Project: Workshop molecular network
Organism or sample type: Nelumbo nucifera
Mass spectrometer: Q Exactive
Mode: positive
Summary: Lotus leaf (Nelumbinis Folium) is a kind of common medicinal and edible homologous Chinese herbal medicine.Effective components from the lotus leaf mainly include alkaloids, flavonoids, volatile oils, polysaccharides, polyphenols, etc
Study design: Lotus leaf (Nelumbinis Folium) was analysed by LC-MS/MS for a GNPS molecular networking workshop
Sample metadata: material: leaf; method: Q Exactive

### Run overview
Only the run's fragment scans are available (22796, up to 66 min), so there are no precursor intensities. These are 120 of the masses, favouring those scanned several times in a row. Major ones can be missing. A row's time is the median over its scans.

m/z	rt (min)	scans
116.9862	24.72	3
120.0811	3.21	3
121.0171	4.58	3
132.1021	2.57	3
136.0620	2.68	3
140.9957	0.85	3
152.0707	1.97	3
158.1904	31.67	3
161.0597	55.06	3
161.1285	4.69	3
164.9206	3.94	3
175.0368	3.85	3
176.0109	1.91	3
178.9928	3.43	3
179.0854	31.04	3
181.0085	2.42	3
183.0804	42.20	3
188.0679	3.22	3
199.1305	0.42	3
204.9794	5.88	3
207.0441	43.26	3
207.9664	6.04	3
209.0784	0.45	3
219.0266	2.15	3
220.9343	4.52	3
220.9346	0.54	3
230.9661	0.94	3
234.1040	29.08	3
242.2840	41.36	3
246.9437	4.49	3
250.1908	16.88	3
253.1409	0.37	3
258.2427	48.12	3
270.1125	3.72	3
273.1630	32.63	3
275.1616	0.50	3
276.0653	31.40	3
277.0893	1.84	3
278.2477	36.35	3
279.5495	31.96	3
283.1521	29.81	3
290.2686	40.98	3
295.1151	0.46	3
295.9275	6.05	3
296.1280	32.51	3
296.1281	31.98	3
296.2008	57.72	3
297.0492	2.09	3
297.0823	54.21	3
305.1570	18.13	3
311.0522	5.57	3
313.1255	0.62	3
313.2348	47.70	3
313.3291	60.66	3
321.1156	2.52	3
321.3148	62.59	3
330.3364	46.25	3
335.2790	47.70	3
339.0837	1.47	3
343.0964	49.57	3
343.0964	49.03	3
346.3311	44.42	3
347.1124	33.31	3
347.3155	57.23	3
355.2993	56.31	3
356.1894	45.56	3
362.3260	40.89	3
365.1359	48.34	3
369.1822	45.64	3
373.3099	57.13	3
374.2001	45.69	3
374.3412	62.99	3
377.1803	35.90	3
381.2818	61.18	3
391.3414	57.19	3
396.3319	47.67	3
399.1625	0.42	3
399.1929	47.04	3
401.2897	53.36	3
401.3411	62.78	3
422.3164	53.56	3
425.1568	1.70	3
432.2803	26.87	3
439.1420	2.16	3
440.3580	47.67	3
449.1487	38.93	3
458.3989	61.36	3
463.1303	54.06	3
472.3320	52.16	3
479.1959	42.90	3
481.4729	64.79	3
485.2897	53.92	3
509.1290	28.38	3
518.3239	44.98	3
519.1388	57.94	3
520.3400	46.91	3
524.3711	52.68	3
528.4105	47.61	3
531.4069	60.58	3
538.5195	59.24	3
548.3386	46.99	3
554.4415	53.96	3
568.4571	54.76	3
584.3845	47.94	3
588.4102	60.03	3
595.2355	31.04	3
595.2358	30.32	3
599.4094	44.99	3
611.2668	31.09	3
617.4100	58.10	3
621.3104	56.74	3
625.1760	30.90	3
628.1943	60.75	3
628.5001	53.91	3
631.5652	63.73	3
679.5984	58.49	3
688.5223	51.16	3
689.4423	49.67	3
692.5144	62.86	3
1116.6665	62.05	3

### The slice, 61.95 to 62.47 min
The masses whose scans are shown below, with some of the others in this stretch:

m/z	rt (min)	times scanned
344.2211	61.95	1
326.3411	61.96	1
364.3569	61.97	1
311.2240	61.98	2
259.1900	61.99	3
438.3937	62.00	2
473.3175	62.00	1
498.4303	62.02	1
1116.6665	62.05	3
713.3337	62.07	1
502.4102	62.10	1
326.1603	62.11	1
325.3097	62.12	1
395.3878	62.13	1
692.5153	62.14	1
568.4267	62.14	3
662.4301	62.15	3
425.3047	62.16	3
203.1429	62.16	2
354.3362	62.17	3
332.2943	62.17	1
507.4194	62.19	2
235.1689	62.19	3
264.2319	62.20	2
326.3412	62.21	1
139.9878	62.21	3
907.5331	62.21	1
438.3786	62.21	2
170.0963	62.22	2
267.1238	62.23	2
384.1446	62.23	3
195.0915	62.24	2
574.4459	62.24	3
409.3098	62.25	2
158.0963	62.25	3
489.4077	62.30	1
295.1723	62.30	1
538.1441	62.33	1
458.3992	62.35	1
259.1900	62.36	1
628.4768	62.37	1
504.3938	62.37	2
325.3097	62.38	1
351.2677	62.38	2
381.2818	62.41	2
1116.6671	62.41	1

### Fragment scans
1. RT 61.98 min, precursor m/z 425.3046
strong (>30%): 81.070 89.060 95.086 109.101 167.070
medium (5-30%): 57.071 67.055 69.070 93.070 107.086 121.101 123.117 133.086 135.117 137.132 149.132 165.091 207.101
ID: Fragments: 167.070 C9H11O3+, 149.132 C11H17+, 109.101 C8H13+, 95.086 C7H11+, 81.070 C6H9+, 69.070 C5H9+. Ion C28H41O3+, likely [M+H]+ of C28H40O3; structure open. Likely class: Prenol lipids.
Possible structures for C28H40O3 [M+H]+ (probability): COC1=CC(=O)C(C)=C(CC=C(C)CCC=C(C)CCC=C(C)CCC=C(C)C)C1=O 0.45; COC1=CC(=O)C(CC=C(C)CCC=C(C)CCC=C(C)CCC=C(C)C)=C(C)C1=O (in silico) 0.03; none of these 0.52

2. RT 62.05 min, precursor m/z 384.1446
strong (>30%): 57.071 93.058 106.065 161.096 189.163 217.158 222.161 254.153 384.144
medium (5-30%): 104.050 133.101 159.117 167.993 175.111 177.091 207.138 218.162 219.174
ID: Small ions: 159.117 C12H15+, 133.101 C10H13+, 106.065 C7H8N+, 104.050 C7H6N+. Formula: undetermined. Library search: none.

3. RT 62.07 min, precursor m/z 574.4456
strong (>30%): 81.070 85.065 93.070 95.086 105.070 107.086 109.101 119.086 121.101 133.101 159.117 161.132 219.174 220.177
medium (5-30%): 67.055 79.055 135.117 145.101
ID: Assigned ions: 219.174 C15H23O+, 93.070 C7H9+. Ion C35H60NO5+, likely [M+NH4]+ of C35H56O5; structure open.

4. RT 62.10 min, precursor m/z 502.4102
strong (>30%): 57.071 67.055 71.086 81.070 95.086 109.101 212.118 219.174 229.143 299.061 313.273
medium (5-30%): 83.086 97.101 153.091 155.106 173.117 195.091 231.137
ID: Assigned product ions: 229.143 C12H21O4+, 109.101 C8H13+. Ion formula probably C28H56NO6+.

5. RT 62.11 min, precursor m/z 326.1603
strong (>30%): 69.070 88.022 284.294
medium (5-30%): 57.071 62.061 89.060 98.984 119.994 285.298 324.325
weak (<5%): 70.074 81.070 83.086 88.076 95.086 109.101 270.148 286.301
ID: Peaks explained: 119.994 C3H6NS2+, 88.022 C3H6NS+, 69.070 C5H9+, 57.071 C4H9+. Ion C17H28NOS2+, likely [M+H]+ of C17H27NOS2; structure open.
Possible structures for C17H27NOS2 [M+H]+ (probability): CN(C)C(=S)Sc1cc(C(C)(C)C)c(O)c(C(C)(C)C)c1 0.58; none of these 0.42

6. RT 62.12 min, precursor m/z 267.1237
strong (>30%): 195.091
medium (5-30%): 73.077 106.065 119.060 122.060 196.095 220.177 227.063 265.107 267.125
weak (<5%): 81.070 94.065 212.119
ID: Tentative formulas, best first: C15H15N4O+ 0.82. Top candidate: [M+H]+ of C15H14N4O. If C15H15N4O+: assigned product ions: 195.091 C13H11N2+, 122.060 C7H8NO+, 119.060 C7H7N2+, 106.065 C7H8N+, 73.077 C3H9N2+. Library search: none.

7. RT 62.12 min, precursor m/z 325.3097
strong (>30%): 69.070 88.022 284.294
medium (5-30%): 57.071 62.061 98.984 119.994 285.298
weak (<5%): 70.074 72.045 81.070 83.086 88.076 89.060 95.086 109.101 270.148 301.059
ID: Ion C21H41O2+, likely [M+H]+ of C21H40O2; structure open. Much of the strong signal is not assigned to this ion.

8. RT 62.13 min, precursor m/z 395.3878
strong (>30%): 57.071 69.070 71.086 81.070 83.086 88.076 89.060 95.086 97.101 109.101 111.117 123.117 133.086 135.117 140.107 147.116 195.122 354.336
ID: Small ions: 109.101 C8H13+, 95.086 C7H11+, 89.060 C4H9O2+, 88.076 C4H10NO+, 69.070 C5H9+. Often a marker: 89.060 (polyethylene glycol unit); isomers are possible. Formula: undetermined. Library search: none.

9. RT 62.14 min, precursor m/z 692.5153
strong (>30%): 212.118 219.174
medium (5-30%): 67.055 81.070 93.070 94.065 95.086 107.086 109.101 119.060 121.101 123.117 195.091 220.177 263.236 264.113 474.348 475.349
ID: Small ions: 119.060 C7H7N2+, 109.101 C8H13+, 95.086 C7H11+, 94.065 C6H8N+, 81.070 C6H9+. Formula: undetermined. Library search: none.

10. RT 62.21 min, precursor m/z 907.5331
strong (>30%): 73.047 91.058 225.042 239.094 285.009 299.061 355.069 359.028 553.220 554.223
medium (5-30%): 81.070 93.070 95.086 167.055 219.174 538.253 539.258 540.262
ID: Tentatively Pheophytin-b, C=Cc1c(C)c2cc3nc(c4c5[nH]c(cc6nc(cc1[nH]2)C(C=O)=C6CC)c(C)c5C(=O)C4C(=O)OC)C(CCC(=O)OCC=C(C)CCCC(C)CCCC(C)CCCC(C)C)C3C or a related isomer (C55H72N4O6, [M+Na]+). Likely class: Tetrapyrroles and derivatives. This ion alone may not settle the call.

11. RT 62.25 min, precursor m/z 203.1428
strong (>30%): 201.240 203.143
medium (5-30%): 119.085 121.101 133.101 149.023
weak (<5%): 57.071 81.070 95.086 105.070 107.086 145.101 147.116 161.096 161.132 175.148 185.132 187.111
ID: Neutral losses: CO to 175.148, C2H2O to 161.132, C3H6 to 161.096. Peaks explained: 133.101 C10H13+, 121.101 C9H13+, 119.085 C9H11+. Ion formula probably C14H19O+.

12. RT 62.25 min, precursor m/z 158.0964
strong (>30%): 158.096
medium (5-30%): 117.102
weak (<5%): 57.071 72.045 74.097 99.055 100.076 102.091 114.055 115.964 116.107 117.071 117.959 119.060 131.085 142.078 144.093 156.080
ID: Neutral losses: HCN to 131.085. Ion formula probably C11H12N+. This spectrum alone may not be enough to confirm it.

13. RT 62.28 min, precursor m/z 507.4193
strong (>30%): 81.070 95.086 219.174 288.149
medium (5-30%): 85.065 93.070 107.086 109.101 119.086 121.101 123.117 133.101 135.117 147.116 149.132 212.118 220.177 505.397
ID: Small ions: 121.101 C9H13+, 109.101 C8H13+, 107.086 C8H11+, 95.086 C7H11+, 81.070 C6H9+. Formula: undetermined. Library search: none.

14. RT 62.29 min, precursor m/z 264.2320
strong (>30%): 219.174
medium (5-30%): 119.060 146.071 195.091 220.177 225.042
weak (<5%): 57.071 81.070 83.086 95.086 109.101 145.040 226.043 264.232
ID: Neutral losses: C2H7N to 219.174. Ion formula probably C17H30NO+.

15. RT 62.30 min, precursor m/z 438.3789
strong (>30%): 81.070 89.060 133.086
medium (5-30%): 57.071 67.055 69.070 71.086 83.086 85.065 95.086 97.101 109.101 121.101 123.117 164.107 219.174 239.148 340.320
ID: Small ions: 133.086 C6H13O3+, 95.086 C7H11+, 89.060 C4H9O2+, 81.070 C6H9+, 69.070 C5H9+. Often a marker: 133.086 (polyethylene glycol unit), 89.060 (polyethylene glycol unit); isomers are possible. Formula: undetermined. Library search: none.

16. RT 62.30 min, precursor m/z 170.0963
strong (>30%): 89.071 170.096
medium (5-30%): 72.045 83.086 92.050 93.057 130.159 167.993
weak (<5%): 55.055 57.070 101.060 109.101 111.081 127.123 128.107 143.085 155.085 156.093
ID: Neutral losses: C6H6 to 92.050. The ion is C12H12N+.

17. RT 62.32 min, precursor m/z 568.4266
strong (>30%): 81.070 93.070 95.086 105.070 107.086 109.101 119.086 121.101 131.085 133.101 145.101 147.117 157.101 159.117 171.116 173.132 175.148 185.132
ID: Small ions: 145.101 C11H13+, 133.101 C10H13+, 119.086 C9H11+, 109.101 C8H13+, 107.086 C8H11+. Formula: undetermined. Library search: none.

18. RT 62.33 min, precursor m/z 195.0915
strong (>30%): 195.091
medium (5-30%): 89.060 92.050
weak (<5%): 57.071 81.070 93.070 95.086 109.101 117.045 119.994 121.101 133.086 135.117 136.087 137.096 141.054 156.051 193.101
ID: Assigned product ions: 117.045 C7H5N2+, 92.050 C6H6N+. Ion formula probably C13H11N2+.

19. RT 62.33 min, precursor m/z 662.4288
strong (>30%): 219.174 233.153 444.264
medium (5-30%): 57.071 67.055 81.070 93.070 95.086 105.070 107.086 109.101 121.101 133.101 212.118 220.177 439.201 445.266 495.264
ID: Small ions: 121.101 C9H13+, 109.101 C8H13+, 107.086 C8H11+, 95.086 C7H11+, 81.070 C6H9+. Formula: undetermined. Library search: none.

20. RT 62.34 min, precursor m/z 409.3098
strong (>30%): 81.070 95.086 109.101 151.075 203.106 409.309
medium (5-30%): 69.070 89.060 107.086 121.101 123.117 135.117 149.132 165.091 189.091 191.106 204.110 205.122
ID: Small ions: 109.101 C8H13+, 95.086 C7H11+, 89.060 C4H9O2+, 81.070 C6H9+, 69.070 C5H9+. Often a marker: 89.060 (polyethylene glycol unit); isomers are possible. Formula: undetermined. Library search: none.

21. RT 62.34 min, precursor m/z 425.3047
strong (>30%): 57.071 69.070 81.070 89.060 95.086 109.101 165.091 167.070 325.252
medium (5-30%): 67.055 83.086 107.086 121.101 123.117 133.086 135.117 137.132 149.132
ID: Peaks explained: 167.070 C9H11O3+, 81.070 C6H9+. Ion C28H41O3+, likely [M+H]+ of C28H40O3; structure open. Likely class: Prenol lipids.
Possible structures for C28H40O3 [M+H]+ (probability): COC1=CC(=O)C(C)=C(CC=C(C)CCC=C(C)CCC=C(C)CCC=C(C)C)C1=O 0.45; COC1=CC(=O)C(CC=C(C)CCC=C(C)CCC=C(C)CCC=C(C)C)=C(C)C1=O (in silico) 0.03; none of these 0.52

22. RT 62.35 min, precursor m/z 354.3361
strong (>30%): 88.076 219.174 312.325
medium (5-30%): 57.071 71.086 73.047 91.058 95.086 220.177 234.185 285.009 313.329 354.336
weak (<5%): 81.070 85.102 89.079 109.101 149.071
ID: Fragments: 95.086 C7H11+, 85.102 C6H13+, 81.070 C6H9+, 71.086 C5H11+, 57.071 C4H9+. The ion is C22H44NO2+.

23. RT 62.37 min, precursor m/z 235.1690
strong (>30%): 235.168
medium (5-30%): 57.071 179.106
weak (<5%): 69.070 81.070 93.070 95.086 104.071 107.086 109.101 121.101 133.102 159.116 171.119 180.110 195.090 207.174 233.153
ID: Neutral losses: C4H8 to 179.106. Assigned product ions: 179.106 C11H15O2+, 95.086 C7H11+, 57.071 C4H9+. Tentatively 3,5-Ditert-butyl-4-hydroxybenzaldehyde, CC(C)(C)c1cc(C=O)cc(C(C)(C)C)c1O or a related isomer (C15H22O2, [M+H]+).
Possible structures for C15H22O2 [M+H]+ (probability): 3,5-Ditert-butyl-4-hydroxybenzaldehyde, CC(C)(C)c1cc(C=O)cc(C(C)(C)C)c1O 0.40; 3,5-Di-tert-butylsalicylaldehyde, CC(C)(C)c1cc(C=O)c(O)c(C(C)(C)C)c1 0.06; none of these 0.54

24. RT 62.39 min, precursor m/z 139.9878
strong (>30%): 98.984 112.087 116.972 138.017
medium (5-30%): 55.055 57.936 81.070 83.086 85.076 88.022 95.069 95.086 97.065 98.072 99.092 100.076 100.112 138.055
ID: Formula: undetermined. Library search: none.

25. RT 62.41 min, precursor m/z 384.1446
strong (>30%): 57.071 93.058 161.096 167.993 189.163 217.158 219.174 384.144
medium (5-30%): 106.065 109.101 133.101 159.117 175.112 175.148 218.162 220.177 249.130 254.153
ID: Small ions: 161.096 C11H13O+, 159.117 C12H15+, 133.101 C10H13+, 109.101 C8H13+, 106.065 C7H8N+. Formula: undetermined. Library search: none.

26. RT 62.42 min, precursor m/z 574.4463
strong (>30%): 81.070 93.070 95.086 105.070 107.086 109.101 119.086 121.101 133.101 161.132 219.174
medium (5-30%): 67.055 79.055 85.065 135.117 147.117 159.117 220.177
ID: Assigned ions: 219.174 C15H23O+, 93.070 C7H9+, 81.070 C6H9+. Ion C35H60NO5+, likely [M+NH4]+ of C35H56O5; structure open.

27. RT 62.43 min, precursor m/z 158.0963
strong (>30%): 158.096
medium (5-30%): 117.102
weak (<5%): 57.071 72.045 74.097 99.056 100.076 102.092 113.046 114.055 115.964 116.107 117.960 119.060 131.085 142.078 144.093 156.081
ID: Neutral losses: HCN to 131.085. Ion formula probably C11H12N+. This spectrum alone may not be enough to confirm it.

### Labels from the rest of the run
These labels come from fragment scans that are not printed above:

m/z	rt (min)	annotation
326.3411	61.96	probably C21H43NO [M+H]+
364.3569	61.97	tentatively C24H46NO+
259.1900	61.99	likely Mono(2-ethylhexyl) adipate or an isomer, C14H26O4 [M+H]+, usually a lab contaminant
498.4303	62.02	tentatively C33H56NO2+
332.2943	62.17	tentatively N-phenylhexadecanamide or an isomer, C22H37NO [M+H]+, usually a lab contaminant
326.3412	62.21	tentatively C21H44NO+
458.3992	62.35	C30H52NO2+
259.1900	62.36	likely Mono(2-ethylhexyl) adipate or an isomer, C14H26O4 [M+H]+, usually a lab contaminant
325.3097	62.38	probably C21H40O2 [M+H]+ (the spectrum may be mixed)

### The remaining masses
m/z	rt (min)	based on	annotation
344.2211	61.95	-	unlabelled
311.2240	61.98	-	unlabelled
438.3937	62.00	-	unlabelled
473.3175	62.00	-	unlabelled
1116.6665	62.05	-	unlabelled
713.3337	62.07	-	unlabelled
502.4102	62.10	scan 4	tentatively C28H56NO6+
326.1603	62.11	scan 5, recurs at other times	probably C17H27NOS2 [M+H]+ (perhaps background, or a peak's tail)
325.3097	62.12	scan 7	probably C21H40O2 [M+H]+ (the spectrum may be mixed)
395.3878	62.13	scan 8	unlabelled
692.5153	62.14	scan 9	unlabelled
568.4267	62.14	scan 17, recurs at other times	unlabelled (perhaps background, or a peak's tail)
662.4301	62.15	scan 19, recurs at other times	unlabelled (perhaps background, or a peak's tail)
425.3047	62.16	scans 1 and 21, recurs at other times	probably C28H40O3 [M+H]+ (perhaps background, or a peak's tail)
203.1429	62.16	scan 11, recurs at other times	tentatively C14H19O+ (perhaps background, or a peak's tail)
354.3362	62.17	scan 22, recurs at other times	C22H44NO2+ (perhaps background, or a peak's tail)
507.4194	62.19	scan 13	unlabelled
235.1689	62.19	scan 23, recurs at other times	tentatively 3,5-Ditert-butyl-4-hydroxybenzaldehyde or an isomer, C15H22O2 [M+H]+, usually a lab contaminant (perhaps background, or a peak's tail)
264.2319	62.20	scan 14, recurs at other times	tentatively C17H30NO+ (perhaps background, or a peak's tail)
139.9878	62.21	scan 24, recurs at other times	unlabelled (perhaps background, or a peak's tail)
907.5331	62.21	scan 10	tentatively Pheophytin-b or an isomer, C55H72N4O6 [M+Na]+
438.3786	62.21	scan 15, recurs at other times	unlabelled (perhaps background, or a peak's tail)
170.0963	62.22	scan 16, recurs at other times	probably C12H12N+ (perhaps background, or a peak's tail)
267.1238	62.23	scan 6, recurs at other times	unlabelled (perhaps background, or a peak's tail)
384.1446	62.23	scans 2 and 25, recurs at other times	unlabelled (perhaps background, or a peak's tail)
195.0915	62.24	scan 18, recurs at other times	tentatively C13H11N2+ (perhaps background, or a peak's tail)
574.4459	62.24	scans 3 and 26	probably C35H56O5 [M+NH4]+
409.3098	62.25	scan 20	unlabelled
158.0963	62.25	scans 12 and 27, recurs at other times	tentatively C11H12N+ (perhaps background, or a peak's tail)
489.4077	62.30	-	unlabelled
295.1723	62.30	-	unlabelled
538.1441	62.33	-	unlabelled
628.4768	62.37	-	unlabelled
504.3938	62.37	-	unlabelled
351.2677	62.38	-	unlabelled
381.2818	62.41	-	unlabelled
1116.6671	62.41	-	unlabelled